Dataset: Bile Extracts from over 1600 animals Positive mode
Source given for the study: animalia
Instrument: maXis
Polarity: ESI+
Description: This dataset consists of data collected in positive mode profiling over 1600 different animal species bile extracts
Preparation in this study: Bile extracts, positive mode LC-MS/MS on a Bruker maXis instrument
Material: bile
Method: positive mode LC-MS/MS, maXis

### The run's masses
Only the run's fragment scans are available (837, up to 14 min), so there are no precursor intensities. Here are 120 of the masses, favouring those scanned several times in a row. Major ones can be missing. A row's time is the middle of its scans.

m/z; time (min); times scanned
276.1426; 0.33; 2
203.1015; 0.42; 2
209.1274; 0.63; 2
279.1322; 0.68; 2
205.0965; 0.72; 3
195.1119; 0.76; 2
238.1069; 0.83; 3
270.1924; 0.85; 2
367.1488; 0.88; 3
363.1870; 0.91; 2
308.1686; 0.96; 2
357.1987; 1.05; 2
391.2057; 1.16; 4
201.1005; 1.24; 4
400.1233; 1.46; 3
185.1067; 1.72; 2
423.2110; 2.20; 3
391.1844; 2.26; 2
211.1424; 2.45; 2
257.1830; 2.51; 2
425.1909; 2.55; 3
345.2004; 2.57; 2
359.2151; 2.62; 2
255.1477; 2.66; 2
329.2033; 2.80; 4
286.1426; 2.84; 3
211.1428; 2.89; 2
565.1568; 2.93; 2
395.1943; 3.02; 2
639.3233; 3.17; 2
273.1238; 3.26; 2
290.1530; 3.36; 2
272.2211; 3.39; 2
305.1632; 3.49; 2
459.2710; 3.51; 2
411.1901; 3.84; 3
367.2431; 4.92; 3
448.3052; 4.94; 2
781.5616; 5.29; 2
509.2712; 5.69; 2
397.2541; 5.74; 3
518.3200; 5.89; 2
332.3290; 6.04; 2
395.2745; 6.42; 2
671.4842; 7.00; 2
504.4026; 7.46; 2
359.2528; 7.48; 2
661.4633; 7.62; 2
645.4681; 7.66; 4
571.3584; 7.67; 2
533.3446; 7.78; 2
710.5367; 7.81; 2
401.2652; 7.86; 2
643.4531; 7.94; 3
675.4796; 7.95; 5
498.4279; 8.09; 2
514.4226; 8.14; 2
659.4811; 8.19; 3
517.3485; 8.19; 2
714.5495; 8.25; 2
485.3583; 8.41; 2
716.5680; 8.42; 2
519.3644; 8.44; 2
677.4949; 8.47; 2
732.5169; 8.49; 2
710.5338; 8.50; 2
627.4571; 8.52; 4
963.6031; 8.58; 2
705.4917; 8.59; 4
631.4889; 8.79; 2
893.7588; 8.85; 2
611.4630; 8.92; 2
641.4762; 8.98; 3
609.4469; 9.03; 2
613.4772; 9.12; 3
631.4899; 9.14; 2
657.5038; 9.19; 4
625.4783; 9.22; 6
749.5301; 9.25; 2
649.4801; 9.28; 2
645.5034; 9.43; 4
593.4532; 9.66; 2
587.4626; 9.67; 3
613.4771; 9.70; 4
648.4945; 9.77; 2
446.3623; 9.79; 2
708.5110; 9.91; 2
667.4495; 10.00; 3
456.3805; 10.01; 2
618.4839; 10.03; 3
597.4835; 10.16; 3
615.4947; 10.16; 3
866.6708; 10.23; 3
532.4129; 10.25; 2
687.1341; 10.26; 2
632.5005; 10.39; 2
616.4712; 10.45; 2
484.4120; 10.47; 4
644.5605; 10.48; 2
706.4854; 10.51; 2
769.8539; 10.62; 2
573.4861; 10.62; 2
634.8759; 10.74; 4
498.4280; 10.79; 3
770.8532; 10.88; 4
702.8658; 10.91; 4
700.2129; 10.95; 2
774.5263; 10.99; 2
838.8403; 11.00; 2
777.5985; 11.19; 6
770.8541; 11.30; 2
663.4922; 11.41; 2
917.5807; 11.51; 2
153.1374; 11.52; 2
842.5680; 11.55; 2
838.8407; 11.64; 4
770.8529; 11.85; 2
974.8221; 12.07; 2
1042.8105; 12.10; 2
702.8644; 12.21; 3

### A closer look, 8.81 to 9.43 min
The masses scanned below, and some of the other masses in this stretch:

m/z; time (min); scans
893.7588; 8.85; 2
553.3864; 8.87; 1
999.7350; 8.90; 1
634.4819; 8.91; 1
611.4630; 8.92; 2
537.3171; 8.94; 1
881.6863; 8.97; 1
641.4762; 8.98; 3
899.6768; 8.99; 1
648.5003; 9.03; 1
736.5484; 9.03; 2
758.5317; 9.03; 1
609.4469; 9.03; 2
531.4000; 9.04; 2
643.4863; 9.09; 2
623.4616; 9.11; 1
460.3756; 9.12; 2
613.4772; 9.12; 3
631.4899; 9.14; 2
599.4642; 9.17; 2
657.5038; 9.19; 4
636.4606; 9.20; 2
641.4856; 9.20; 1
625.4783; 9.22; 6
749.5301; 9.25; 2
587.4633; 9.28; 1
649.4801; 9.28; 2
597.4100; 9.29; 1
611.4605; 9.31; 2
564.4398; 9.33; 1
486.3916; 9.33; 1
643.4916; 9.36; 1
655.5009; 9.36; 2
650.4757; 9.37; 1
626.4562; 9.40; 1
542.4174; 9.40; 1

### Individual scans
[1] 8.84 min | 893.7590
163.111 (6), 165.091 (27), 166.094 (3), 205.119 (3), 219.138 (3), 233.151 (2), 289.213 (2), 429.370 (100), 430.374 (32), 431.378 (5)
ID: Fragment formulas: 429.370 C29H49O2+, 165.091 C10H13O2+, 163.111 C11H15O+. Ion formula C58H101O6+; adduct and structure open.

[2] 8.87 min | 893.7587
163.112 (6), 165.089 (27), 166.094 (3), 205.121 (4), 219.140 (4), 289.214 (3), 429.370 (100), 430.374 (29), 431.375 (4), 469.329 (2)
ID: Assigned ions: 429.370 C29H49O2+, 205.121 C13H17O2+, 165.089 C10H13O2+, 163.112 C11H15O+. Ion formula C58H101O6+; adduct and structure open.

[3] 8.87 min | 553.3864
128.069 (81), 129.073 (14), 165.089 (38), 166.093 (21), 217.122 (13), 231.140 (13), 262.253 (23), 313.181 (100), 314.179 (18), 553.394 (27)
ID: Tentative composition C30H58NaO5S+. A better scan would help confirm this.
Possible structures for C30H58O5S [M+Na]+ (probability): Didodecyl 3,3'-sulphinylbispropionate, CCCCCCCCCCCCOC(=O)CC[S+]([O-])CCC(=O)OCCCCCCCCCCCC: 0.24 | not listed: 0.76

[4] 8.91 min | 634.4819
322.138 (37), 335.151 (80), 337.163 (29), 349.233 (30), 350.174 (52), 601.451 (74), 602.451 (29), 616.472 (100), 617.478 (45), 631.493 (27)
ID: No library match. No confident formula. Precursor loses H2O to 616.472, CH4O to 602.451.

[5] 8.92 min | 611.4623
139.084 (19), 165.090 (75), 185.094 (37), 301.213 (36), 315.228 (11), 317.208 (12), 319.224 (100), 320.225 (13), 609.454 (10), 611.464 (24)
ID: C37H64NaO5+; most likely C37H64O5 as [M+Na]+. No structure assigned. A better scan would help confirm this.

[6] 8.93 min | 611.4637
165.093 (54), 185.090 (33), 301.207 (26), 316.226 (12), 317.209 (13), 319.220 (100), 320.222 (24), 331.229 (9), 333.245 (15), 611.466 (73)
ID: Tentative composition C37H64NaO5+. A better scan would help confirm this.

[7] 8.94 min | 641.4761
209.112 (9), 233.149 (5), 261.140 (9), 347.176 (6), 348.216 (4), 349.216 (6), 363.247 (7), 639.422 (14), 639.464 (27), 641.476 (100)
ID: Tentative composition C40H65O6+. A better scan would help confirm this.

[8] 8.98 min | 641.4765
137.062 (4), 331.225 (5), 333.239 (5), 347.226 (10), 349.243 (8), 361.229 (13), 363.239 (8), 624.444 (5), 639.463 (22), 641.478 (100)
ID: Tentative composition C40H65O6+. A better scan would help confirm this.

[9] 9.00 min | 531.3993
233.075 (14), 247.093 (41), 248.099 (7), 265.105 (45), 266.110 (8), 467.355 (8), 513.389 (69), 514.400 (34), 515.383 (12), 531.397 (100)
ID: Tentatively vitamin e succinate, Cc1c(C)c2c(c(C)c1OC(=O)CCC(=O)O)CCC(C)(CCCC(C)CCCC(C)CCCC(C)C)O2 or a related isomer (C33H54O5, [M+H]+). Class: Prenol lipids. A better scan would help confirm this.
Possible structures for C33H54O5 [M+H]+ (probability): vitamin e succinate, Cc1c(C)c2c(c(C)c1OC(=O)CCC(=O)O)CCC(C)(CCCC(C)CCCC(C)CCCC(C)C)O2: 0.27 | Cc1c(C)c(OC(=O)CCC(=O)O)c(C)c2c1CCC(C)(CCCC(C)CCCC(C)CCCC(C)C)O2: 0.08 | COC(=O)CC(=O)Oc1c(C)c(C)c2c(c1C)CCC(C)(CCCC(C)CCCC(C)CCCC(C)C)O2: 0.07 | not listed: 0.58

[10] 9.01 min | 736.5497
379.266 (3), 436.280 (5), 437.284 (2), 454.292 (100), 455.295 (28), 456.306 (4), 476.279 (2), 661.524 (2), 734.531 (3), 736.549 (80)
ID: Tentative composition C44H75NNaO6+. A better scan would help confirm this.

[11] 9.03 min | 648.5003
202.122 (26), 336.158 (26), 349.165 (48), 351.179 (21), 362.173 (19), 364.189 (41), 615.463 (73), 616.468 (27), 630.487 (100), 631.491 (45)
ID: Fragment formulas: 630.487 C42H64NO3+, 364.189 C23H26NO3+, 202.122 C13H16NO+. Tentative composition C42H66NO4+.

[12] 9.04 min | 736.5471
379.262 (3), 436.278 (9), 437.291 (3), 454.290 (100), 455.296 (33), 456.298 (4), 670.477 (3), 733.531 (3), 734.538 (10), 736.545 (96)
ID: C44H75NNaO6+; most likely C44H75NO6 as [M+Na]+. No structure assigned. A better scan would help confirm this.
Possible structures for C44H75NO6 [M+Na]+ (probability): CCCCCCCCC=CCCCCCCCC(=O)OC1CCC2(C)C(CCC3C2CC(O)C2(C)C(C(C)CCC(=O)NCC(=O)O)CCC32)C1 (in silico): 0.10 | CCCCCCCCC=CCCCCCCCC(=O)OC1CC2CC(O)CCC2(C)C2CCC3(C)C(C(C)CCC(=O)NCC(=O)O)CCC3C12 (in silico): 0.03 | not listed: 0.87

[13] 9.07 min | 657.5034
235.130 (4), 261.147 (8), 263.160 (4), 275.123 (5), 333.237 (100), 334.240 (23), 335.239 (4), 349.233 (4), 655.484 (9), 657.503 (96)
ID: C39H70NaO6+; most likely C39H70O6 as [M+Na]+. No structure assigned. A better scan would help confirm this.

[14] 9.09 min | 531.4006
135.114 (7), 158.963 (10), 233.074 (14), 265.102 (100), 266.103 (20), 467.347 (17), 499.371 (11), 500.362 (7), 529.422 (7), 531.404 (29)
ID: Ion formula C33H55O5+; adduct and structure open. A better scan would help confirm this.

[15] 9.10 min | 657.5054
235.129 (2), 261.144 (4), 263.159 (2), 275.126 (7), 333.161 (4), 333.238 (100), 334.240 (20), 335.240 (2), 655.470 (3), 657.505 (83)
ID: C39H70NaO6+; most likely C39H70O6 as [M+Na]+. No structure assigned. A better scan would help confirm this.

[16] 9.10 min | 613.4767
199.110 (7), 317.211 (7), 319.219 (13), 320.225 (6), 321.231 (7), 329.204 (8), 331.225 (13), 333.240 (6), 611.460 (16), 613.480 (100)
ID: Tentative composition C37H66NaO5+. A better scan would help confirm this.

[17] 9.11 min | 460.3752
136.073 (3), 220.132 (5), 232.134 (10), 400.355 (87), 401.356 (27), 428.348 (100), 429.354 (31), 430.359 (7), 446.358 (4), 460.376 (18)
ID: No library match. No confident formula. Precursor loses CH4O to 428.348, C2H4O2 to 400.355.

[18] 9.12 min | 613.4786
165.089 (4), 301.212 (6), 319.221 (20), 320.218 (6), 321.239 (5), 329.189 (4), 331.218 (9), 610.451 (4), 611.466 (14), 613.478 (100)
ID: Tentative composition C37H66NaO5+. A better scan would help confirm this.

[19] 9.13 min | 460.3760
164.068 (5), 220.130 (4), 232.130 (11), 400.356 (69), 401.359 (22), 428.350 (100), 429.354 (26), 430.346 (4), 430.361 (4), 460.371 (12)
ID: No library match. Tentative formulas, best first: C29H50NO3+, score 0.79. The first would be C29H49NO3 as [M+H]+. Under C29H50NO3+: peaks explained: 428.350 C28H46NO2+, 400.356 C27H46NO+, 232.130 C14H18NO2+, 164.068 C9H10NO2+. Precursor loses CH4O to 428.350, C2H4O2 to 400.356.

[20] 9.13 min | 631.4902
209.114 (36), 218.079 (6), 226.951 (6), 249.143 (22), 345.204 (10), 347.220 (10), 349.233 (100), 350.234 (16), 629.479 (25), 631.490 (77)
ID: C37H68NaO6+; most likely C37H68O6 as [M+Na]+. No structure assigned.

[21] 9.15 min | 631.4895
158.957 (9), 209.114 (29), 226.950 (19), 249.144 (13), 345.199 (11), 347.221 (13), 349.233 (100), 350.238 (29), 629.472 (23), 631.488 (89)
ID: Fragments: 349.233 C21H33O4+, 347.221 C21H31O4+, 209.114 C12H17O3+. Tentative composition C39H67O6+.

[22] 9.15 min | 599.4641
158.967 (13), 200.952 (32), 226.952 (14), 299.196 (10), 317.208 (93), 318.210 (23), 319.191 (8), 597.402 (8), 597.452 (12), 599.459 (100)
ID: Peaks explained: 319.191 C19H27O4+, 317.208 C20H29O3+, 299.196 C20H27O2+. Tentative composition C38H63O5+.

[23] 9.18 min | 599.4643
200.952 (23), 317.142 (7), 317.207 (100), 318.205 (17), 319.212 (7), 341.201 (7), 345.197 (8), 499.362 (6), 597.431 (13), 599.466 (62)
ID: Tentative composition C38H63O5+.

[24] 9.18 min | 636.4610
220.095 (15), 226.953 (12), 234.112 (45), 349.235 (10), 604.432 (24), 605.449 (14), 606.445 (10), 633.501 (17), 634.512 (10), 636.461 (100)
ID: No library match. No confident formula. Precursor loses CH2O to 606.445, CH4O to 604.432.

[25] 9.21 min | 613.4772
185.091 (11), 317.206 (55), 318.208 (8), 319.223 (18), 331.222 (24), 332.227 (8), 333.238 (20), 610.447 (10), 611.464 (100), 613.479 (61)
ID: Tentative composition C39H65O5+. A better scan would help confirm this.

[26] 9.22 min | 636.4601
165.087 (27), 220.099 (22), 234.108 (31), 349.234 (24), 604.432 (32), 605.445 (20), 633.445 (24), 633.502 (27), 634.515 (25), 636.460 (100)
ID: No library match. No confident formula. Precursor loses CH4O to 604.432.

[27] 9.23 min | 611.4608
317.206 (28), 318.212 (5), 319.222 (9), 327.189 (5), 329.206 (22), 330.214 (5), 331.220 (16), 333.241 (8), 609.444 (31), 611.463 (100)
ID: Tentative composition C37H64NaO5+. A better scan would help confirm this.

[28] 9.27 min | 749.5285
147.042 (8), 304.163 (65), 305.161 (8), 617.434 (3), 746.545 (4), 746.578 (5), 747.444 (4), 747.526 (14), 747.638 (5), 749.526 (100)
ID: Tentative composition C40H78O10P+. Another ion of the same compound would help confirm this.

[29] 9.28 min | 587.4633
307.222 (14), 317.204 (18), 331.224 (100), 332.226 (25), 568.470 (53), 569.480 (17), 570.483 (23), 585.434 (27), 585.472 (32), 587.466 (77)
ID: Ion formula C35H64NaO5+; adduct and structure open. A better scan would help confirm this.

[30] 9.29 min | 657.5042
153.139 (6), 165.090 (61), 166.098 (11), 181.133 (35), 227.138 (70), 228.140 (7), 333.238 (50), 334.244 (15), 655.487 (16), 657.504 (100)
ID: Tentative composition C39H70NaO6+. A better scan would help confirm this.

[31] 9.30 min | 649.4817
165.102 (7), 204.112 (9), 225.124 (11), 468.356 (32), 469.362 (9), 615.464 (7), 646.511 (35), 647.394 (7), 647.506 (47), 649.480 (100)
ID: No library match. No confident formula.

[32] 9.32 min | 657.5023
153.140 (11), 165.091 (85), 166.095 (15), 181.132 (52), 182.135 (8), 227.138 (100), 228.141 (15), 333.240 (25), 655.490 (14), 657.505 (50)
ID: Tentative composition C39H70NaO6+. A better scan would help confirm this.

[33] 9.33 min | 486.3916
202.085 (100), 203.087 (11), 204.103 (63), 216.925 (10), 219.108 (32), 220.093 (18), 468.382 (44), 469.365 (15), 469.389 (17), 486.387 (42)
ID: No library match. Tentative formulas, best first: C28H56NO3S+, score 0.12. Precursor loses NH3 to 469.365, H2O to 468.382.

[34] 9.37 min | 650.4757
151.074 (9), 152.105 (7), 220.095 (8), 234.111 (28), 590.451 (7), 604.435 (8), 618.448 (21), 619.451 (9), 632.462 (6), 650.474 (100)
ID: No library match. Tentative formulas, best first: C34H69NO8P+, score 0.52; C41H64NO5+, score 0.44. The first would be C34H68NO8P as [M+H]+. Under C34H69NO8P+: peaks explained: 618.448 C33H65NO7P+, 234.111 C13H16NO3+, 151.074 C9H11O2+. Precursor loses H2O to 632.462, CH4O to 618.448, C2H6O to 604.435, C2H4O2 to 590.451.

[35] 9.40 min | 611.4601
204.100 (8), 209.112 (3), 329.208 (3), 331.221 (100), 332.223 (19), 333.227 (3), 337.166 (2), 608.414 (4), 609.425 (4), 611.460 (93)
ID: Tentative composition C37H64NaO5+.

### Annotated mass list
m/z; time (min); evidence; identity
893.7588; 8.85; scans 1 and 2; C58H101O6+
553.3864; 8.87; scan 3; tentatively C30H58NaO5S+
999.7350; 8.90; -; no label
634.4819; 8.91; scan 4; no label
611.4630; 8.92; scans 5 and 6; probably C37H64O5 [M+Na]+
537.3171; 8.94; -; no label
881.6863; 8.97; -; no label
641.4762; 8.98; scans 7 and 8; tentatively C40H65O6+
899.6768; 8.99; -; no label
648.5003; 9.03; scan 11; tentatively C42H66NO4+
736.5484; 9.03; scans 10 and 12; probably C44H75NO6 [M+Na]+
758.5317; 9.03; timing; probably [M+2Na-H]+ of the molecule that gives 736.5484 (C44H75NO6)
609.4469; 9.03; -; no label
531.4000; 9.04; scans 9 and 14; tentatively vitamin e succinate or an isomer, C33H54O5 [M+H]+
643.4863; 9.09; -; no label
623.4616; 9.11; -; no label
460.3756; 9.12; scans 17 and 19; no label
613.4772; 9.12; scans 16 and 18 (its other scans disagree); tentatively C37H66NaO5+
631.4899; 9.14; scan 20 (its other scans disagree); probably C37H68O6 [M+Na]+
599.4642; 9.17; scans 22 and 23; tentatively C38H63O5+
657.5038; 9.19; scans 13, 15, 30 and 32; probably C39H70O6 [M+Na]+
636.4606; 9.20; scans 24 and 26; no label
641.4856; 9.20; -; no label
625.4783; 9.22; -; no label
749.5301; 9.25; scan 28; tentatively C40H78O10P+
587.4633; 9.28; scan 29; probably C35H64NaO5+
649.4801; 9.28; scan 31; no label
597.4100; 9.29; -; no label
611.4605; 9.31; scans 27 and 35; tentatively C37H64NaO5+
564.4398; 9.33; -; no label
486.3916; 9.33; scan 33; no label
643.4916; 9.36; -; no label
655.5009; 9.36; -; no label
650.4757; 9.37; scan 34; no label
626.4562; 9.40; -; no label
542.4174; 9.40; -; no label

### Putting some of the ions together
- At 9.03 min, 2 masses probably come from one molecule, C44H75NO6: 736.5484 [M+Na]+ and 758.5317 [M+2Na-H]+.